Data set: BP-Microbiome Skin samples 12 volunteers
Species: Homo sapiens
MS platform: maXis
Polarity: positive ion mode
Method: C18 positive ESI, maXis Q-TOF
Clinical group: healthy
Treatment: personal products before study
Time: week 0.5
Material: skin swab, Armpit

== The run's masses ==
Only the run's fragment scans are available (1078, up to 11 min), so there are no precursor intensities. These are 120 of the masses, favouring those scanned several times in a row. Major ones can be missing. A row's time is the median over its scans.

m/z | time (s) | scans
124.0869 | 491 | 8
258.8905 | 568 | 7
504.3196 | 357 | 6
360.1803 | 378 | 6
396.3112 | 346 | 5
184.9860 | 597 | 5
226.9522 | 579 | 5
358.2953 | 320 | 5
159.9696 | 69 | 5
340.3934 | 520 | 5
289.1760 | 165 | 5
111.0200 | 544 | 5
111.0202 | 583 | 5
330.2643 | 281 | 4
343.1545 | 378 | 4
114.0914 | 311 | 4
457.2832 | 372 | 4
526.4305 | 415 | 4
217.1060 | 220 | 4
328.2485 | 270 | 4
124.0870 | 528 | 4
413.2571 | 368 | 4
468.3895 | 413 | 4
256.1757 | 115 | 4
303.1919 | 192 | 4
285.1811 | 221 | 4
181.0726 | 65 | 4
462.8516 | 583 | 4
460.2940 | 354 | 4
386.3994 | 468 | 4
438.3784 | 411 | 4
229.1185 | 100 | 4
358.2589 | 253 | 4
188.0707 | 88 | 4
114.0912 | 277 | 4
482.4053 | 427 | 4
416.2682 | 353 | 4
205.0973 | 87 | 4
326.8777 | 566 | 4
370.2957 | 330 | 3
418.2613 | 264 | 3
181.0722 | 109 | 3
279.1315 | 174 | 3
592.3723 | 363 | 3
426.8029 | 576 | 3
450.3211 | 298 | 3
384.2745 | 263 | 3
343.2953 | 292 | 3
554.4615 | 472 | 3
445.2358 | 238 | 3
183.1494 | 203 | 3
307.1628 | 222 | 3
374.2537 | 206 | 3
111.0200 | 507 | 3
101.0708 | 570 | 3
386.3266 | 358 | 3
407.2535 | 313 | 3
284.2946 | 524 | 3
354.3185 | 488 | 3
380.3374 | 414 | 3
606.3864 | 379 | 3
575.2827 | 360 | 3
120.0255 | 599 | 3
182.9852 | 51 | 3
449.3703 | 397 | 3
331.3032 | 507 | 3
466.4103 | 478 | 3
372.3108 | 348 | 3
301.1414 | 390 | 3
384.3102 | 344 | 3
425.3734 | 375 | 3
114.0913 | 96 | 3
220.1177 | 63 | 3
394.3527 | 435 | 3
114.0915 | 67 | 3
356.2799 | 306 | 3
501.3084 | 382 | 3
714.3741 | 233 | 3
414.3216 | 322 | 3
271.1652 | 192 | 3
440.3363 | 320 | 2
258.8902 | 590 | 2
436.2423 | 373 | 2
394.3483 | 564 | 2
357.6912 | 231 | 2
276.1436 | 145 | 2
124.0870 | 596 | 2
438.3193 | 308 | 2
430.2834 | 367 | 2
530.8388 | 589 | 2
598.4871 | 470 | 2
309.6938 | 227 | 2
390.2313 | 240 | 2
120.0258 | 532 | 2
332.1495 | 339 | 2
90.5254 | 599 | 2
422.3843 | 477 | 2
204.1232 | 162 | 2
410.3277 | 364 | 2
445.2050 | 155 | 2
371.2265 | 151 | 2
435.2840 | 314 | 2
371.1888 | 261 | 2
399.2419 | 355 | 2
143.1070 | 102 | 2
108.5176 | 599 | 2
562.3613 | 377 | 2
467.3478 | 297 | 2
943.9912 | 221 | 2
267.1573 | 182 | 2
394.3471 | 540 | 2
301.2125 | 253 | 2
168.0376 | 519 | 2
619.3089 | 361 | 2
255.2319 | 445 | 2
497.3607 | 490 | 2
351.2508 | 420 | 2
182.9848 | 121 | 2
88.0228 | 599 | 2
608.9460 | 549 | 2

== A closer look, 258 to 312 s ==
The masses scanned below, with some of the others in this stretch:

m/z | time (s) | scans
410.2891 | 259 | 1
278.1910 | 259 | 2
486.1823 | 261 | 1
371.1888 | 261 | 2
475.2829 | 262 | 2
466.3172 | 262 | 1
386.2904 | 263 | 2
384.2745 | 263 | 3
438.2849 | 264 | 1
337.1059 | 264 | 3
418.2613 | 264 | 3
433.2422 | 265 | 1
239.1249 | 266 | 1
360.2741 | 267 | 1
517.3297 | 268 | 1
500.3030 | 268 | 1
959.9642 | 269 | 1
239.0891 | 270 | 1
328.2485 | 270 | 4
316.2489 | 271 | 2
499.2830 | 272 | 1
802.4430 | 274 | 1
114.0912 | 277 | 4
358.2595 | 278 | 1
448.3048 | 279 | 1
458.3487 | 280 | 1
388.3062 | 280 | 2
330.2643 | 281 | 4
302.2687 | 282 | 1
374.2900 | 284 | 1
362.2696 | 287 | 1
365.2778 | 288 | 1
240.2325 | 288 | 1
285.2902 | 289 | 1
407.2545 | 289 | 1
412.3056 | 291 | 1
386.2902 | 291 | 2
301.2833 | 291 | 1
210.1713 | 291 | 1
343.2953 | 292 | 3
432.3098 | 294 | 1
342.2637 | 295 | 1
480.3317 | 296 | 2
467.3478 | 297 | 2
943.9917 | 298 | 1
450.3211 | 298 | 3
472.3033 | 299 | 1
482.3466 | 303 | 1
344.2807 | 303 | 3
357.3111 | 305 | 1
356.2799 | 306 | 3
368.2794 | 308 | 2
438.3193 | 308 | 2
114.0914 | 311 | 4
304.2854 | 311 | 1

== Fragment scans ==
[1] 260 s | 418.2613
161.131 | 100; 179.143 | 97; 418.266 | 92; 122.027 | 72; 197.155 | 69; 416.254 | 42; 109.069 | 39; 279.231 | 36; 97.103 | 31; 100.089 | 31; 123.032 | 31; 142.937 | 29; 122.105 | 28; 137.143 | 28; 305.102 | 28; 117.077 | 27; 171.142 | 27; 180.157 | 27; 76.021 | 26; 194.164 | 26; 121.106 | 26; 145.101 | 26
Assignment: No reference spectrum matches. No formula scored well. Low-mass fragments fit 145.101 C11H13+.

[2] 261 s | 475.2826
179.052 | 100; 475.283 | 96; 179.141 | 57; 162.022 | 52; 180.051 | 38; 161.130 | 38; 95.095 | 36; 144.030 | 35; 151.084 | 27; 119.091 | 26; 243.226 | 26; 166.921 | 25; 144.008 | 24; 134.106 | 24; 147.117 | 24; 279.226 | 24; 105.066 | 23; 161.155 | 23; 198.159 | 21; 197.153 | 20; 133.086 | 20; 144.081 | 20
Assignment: C23H43N2O6S+; most likely C23H42N2O6S as [M+H]+. No structure assigned. Estimated probability 0.76. Likely class: Carboxylic acids and derivatives. A better scan would help confirm this.
Peaks: m/z 475.283 C23H43N2O6S+ (precursor); m/z 279.226 C13H31N2O4+; m/z 197.153 C12H21O2+; m/z 180.051 C5H10NO6+; m/z 179.052 C10H11OS+; m/z 162.022 C5H8NO3S+; m/z 161.155 C9H21O2+; m/z 147.117 C11H15+; m/z 144.081 C10H10N+; m/z 144.030 C5H6NO4+; m/z 105.066 C3H9N2O2+

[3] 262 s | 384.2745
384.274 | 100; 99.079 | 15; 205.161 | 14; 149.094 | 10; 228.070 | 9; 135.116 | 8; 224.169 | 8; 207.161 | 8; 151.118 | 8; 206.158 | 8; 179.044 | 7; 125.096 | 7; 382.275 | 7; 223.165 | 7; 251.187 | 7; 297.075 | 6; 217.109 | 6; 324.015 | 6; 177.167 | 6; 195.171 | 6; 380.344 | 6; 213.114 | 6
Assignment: Best ion formula, uncertain: C21H38NO5+. A better scan would help confirm this.

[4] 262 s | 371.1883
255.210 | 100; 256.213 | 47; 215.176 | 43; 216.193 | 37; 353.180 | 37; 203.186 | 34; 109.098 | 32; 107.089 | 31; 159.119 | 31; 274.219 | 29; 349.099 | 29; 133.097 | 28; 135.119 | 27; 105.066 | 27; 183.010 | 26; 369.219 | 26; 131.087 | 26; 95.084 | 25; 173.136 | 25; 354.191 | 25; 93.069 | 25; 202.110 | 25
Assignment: Composition C19H31O5S+; not identified further. Some main peaks are unassigned, so the spectrum may be mixed.

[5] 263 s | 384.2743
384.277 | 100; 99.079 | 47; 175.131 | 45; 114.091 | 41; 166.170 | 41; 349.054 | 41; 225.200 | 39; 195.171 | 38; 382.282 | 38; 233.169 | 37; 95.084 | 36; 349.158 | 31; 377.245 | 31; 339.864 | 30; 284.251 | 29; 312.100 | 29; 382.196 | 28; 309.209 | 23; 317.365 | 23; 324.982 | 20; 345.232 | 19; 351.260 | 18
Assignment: Best ion formula, uncertain: C21H38NO5+. A better scan would help confirm this. Some main peaks are unassigned, so the spectrum may be mixed.

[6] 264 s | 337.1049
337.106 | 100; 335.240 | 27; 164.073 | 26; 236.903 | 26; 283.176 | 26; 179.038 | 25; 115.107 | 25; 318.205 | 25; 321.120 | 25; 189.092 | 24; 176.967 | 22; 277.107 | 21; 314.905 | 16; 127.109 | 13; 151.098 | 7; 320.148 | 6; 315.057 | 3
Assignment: Best ion formula, uncertain: C18H18NaO5+. Another ion of the same compound would help confirm this. Some main peaks are unassigned, so the spectrum may be mixed.

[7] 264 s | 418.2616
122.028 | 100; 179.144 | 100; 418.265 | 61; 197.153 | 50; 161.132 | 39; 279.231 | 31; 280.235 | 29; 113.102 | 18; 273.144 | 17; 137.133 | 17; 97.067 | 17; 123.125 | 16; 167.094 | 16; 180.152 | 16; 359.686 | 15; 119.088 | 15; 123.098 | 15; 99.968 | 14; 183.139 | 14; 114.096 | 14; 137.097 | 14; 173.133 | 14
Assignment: C21H40NO5S+; most likely C21H39NO5S as [M+H]+. No structure assigned. A better scan would help confirm this. Estimated probability 0.88.
Peaks: m/z 418.265 C21H40NO5S+ (precursor); m/z 279.231 C18H31O2+; m/z 197.153 C12H21O2+; m/z 183.139 C11H19O2+; m/z 179.144 C12H19O+; m/z 173.133 C13H17+; m/z 161.132 C12H17+; m/z 137.133 C10H17+; m/z 137.097 C9H13O+; m/z 122.028 C3H8NO2S+; m/z 119.088 C6H15S+

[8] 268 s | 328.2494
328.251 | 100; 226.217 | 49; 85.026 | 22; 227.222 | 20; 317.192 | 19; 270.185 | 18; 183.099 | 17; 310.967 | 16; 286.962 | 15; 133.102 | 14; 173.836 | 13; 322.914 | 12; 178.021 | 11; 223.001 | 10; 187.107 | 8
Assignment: Best ion formula, uncertain: C18H34NO4+. A better scan would help confirm this.

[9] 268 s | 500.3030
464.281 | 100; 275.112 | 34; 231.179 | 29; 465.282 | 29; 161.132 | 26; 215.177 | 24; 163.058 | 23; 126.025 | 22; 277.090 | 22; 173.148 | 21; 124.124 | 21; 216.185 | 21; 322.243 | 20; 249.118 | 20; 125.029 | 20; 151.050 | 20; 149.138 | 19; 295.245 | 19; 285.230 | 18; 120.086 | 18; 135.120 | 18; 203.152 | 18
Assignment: [M+H]+ of C26H45NO6S; a weak lead is Taurodeoxycholic acid, CC(CCC(=O)NCCS(=O)(=O)O)C1CCC2C3CCC4CC(O)CCC4(C)C3CC(O)C12C or something close to it. Estimated probability 0.50. Likely class: Steroids and steroid derivatives.
Peaks: m/z 464.281 C26H42NO4S+ (loss of 2 H2O); m/z 322.243 C16H36NO3S+; m/z 295.245 C19H35S+; m/z 275.112 C16H19O2S+; m/z 231.179 C13H27OS+; m/z 163.058 C10H11S+; m/z 161.132 C12H17+

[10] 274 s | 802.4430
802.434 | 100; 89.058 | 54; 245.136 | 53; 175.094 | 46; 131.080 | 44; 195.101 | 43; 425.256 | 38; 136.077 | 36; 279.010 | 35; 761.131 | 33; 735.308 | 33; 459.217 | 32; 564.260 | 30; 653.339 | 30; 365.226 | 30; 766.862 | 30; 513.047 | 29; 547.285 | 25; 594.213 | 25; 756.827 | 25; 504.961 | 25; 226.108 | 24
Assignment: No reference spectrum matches. No formula scored well. Low-mass fragments fit 131.080 C5H11N2O2+, 89.058 C4H9O2+. Often a marker: 89.058 (polyethylene glycol unit); isomers are possible.

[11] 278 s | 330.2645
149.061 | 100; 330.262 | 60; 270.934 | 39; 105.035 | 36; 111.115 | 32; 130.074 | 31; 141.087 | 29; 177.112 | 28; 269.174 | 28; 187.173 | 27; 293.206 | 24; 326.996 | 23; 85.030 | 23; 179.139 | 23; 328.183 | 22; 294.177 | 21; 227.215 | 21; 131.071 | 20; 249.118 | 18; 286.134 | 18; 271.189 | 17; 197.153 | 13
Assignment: Best ion formula, uncertain: C18H36NO4+. Some main peaks are unassigned, so the spectrum may be mixed.

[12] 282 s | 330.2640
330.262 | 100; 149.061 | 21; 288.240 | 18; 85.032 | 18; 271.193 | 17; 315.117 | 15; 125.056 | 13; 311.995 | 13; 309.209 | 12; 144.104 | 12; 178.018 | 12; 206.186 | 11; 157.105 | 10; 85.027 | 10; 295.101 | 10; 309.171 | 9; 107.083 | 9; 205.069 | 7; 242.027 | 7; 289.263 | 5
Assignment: Best ion formula, uncertain: C18H36NO4+. A better scan would help confirm this.

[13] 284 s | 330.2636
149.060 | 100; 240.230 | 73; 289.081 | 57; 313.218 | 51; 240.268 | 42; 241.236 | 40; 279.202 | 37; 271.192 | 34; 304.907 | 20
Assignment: Best ion formula, uncertain: C18H36NO4+. Estimated probability 0.52.
Peaks: m/z 271.192 C15H27O4+ (loss of C3H9N); m/z 240.268 C16H34N+ (loss of C2H2O4); m/z 240.230 C15H30NO+ (loss of C3H6O3); m/z 149.060 C9H9O2+
Ranked candidates for C18H36NO4 [M]+: (4-butoxy-2-heptanoyloxy-4-oxobutyl)-trimethylazanium, CCCCCCC(=O)OC(CC(=O)OCCCC)C[N+](C)(C)C: 11%; none of these: 89%

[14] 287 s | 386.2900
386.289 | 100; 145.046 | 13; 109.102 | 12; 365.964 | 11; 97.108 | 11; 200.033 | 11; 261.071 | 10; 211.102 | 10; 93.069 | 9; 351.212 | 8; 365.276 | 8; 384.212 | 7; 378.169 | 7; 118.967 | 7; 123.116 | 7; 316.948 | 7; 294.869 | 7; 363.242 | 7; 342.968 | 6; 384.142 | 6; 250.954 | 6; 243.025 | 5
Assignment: Best ion formula, uncertain: C21H40NO5+. A better scan would help confirm this.

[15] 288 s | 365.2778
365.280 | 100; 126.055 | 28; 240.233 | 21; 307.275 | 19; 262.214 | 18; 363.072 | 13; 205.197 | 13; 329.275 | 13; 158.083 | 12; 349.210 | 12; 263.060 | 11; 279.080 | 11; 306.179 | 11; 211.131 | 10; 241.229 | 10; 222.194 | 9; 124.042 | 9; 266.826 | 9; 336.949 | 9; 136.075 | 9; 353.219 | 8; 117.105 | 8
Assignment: [M+Na]+ of C19H38N2O3; a weak lead is Lauramidopropyl betaine, CCCCCCCCCCCC(=O)NCCC[N+](C)(C)CC(=O)[O-] or something close to it.

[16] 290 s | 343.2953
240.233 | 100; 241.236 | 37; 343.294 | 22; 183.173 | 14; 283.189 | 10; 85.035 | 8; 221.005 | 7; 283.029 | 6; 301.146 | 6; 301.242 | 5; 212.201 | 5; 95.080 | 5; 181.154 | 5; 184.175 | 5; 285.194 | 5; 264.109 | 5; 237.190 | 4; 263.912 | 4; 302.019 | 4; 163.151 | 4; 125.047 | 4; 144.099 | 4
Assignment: Comes out with scan 15, and the two masses fit one molecule, C19H38N2O3, as [M+Na]+ there and [M+H]+ here. That would make the ion C19H39N2O3+.
Peaks: m/z 343.294 C19H39N2O3+ (precursor); m/z 240.233 C15H30NO+; m/z 212.201 C13H26NO+; m/z 183.173 C12H23O+

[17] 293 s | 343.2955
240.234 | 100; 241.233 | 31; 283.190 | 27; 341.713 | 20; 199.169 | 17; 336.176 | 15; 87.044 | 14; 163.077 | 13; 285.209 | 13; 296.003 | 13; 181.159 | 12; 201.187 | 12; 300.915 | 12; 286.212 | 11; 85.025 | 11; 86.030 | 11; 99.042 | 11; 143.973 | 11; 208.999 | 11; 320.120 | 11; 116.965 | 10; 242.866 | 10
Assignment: Appears at about the same time as scan 15, and together they fit one molecule, C19H38N2O3, as [M+Na]+ there and [M+H]+ here. That would make the ion C19H39N2O3+.

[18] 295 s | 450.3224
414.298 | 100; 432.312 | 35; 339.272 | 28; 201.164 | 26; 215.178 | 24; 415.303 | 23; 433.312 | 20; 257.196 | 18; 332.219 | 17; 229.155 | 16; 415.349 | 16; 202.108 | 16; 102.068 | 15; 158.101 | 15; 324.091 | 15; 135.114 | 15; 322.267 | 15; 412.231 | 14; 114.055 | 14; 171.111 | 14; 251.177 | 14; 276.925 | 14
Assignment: C26H44NO5+; most likely C26H43NO5 as [M+H]+. No structure assigned. Some main peaks are unassigned, so the spectrum may be mixed.

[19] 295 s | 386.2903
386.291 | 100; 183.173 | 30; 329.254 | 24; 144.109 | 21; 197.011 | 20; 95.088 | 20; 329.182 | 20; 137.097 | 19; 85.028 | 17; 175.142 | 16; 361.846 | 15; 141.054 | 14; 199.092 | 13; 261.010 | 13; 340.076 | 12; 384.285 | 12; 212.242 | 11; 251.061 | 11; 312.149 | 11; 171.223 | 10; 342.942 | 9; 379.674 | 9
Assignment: Best ion formula, uncertain: C21H40NO5+.

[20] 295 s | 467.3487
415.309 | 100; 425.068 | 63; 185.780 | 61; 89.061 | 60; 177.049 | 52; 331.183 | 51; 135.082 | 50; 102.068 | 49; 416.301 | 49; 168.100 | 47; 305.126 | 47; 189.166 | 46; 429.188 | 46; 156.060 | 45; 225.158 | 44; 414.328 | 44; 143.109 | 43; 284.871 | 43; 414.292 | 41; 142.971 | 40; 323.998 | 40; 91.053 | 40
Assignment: Appears at about the same time as scan 18, and together they fit one molecule, C26H43NO5, as [M+H]+ there and [M+NH4]+ here. Tentatively glycodeoxycholic acid, CC(CCC(=O)NCC(=O)O)C1CCC2C3CCC4CC(O)CCC4(C)C3CC(O)C12C (C26H43NO5, [M+NH4]+). Some main peaks are unassigned, so the spectrum may be mixed.

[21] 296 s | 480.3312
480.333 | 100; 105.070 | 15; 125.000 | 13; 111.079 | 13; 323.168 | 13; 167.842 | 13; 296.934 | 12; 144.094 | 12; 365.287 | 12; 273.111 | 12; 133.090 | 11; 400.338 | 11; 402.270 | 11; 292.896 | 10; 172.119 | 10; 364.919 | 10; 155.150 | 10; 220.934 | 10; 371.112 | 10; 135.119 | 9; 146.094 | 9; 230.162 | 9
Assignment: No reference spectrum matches. No formula scored well. Low-mass fragments fit 105.070 C8H9+.

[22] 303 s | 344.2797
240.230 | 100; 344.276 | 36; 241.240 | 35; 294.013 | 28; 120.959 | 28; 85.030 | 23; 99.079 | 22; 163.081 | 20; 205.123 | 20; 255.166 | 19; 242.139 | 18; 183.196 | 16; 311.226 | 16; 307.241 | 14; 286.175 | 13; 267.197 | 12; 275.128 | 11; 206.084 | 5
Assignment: Best ion formula, uncertain: C19H38NO4+.

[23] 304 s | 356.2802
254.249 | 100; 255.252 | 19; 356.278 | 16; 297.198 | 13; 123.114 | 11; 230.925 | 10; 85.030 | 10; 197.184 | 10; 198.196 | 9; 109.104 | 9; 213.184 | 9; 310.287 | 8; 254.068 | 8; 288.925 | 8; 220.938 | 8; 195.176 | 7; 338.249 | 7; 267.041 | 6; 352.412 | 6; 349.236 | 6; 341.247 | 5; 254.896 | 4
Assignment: Best ion formula, uncertain: C20H38NO4+. A better scan would help confirm this. Estimated probability 0.87.
Peaks: m/z 356.278 C20H38NO4+ (precursor); m/z 254.249 C16H32NO+; m/z 213.184 C13H25O2+

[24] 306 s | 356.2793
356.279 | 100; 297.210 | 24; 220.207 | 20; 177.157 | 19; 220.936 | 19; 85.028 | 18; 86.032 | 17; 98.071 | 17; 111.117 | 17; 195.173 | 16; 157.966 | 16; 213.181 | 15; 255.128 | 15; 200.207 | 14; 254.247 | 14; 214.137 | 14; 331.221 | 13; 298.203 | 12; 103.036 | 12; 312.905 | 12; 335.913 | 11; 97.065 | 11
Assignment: Best ion formula, uncertain: C20H38NO4+.

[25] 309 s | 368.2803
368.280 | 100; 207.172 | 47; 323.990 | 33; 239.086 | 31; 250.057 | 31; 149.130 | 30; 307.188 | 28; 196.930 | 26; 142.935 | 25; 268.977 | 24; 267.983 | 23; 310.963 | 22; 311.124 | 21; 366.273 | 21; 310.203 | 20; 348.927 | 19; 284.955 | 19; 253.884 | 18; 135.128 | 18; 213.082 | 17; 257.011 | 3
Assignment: Best ion formula, uncertain: C21H38NO4+. A better scan would help confirm this. Some main peaks are unassigned, so the spectrum may be mixed.

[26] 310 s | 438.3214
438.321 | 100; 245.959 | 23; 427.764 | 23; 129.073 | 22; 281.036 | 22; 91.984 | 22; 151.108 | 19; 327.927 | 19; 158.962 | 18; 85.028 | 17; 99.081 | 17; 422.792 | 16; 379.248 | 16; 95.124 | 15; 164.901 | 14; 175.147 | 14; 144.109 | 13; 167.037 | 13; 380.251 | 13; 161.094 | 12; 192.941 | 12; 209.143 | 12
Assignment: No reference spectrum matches. No formula scored well. Losses from the precursor: C3H9N to 379.248. Low-mass fragments fit 85.028 C4H5O2+.

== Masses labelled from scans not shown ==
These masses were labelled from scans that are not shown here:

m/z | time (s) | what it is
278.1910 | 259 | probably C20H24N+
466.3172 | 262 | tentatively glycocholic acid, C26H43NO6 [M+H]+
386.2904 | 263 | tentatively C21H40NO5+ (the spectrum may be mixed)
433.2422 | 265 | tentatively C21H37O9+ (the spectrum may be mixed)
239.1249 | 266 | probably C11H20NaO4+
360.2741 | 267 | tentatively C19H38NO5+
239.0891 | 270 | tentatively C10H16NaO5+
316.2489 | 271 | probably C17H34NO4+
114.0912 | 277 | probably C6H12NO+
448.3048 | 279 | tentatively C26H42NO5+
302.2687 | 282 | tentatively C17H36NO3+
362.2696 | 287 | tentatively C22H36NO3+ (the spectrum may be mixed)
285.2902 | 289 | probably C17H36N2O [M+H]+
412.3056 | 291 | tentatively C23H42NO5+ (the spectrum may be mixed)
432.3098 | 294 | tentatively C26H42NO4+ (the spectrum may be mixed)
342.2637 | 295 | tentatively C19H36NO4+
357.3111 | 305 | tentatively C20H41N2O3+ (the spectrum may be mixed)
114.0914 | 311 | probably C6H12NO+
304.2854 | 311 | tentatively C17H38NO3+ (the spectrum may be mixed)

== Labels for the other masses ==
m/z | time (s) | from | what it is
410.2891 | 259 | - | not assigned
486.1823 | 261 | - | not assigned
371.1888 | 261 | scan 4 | probably C19H31O5S+ (the spectrum may be mixed)
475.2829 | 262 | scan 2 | probably C23H42N2O6S [M+H]+
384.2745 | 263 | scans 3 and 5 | tentatively C21H38NO5+
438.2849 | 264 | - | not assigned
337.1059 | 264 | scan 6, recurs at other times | tentatively C18H18NaO5+ (the spectrum may be mixed) (perhaps background, or a peak's tail)
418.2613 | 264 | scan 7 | probably C21H39NO5S [M+H]+
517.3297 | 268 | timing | probably [M+NH4]+ of the molecule that gives 500.3030 (tentatively Taurodeoxycholic acid or an isomer)
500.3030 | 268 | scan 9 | tentatively Taurodeoxycholic acid or an isomer, C26H45NO6S [M+H]+
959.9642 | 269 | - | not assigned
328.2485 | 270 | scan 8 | tentatively C18H34NO4+
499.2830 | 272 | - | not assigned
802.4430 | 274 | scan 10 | not assigned
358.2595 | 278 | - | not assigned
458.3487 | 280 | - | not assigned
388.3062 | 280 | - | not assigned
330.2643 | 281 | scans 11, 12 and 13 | tentatively C18H36NO4+ (the spectrum may be mixed)
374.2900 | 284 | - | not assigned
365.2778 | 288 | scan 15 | tentatively Lauramidopropyl betaine or an isomer, C19H38N2O3 [M+Na]+, usually a lab contaminant
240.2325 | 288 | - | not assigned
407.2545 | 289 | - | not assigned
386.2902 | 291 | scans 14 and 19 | tentatively C21H40NO5+
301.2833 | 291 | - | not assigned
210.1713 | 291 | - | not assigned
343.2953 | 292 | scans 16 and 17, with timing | probably [M+H]+ of the molecule that gives 365.2778 (tentatively Lauramidopropyl betaine or an isomer), usually a lab contaminant
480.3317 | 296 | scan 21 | not assigned
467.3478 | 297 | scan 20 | tentatively glycodeoxycholic acid, C26H43NO5 [M+NH4]+ (the spectrum may be mixed)
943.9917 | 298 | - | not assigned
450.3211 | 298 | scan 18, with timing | probably [M+H]+ of the molecule that gives 467.3478 (tentatively glycodeoxycholic acid)
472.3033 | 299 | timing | probably [M+Na]+ of the molecule that gives 467.3478 (tentatively glycodeoxycholic acid)
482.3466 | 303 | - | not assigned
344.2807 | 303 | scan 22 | tentatively C19H38NO4+
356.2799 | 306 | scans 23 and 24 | tentatively C20H38NO4+
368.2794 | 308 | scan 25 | tentatively C21H38NO4+ (the spectrum may be mixed)
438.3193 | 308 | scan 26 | not assigned

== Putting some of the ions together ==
- At 268 s, 2 masses probably come from one molecule, tentatively Taurodeoxycholic acid or an isomer (C26H45NO6S): 500.3030 [M+H]+ and 517.3297 [M+NH4]+.
- At 288 s, 2 masses probably come from one molecule, tentatively Lauramidopropyl betaine or an isomer (C19H38N2O3), usually a lab contaminant: 365.2778 [M+Na]+ and 343.2953 [M+H]+.
- At 297 s, 3 masses probably come from one molecule, tentatively glycodeoxycholic acid (C26H43NO5): 467.3478 [M+NH4]+, 450.3211 [M+H]+ and 472.3033 [M+Na]+.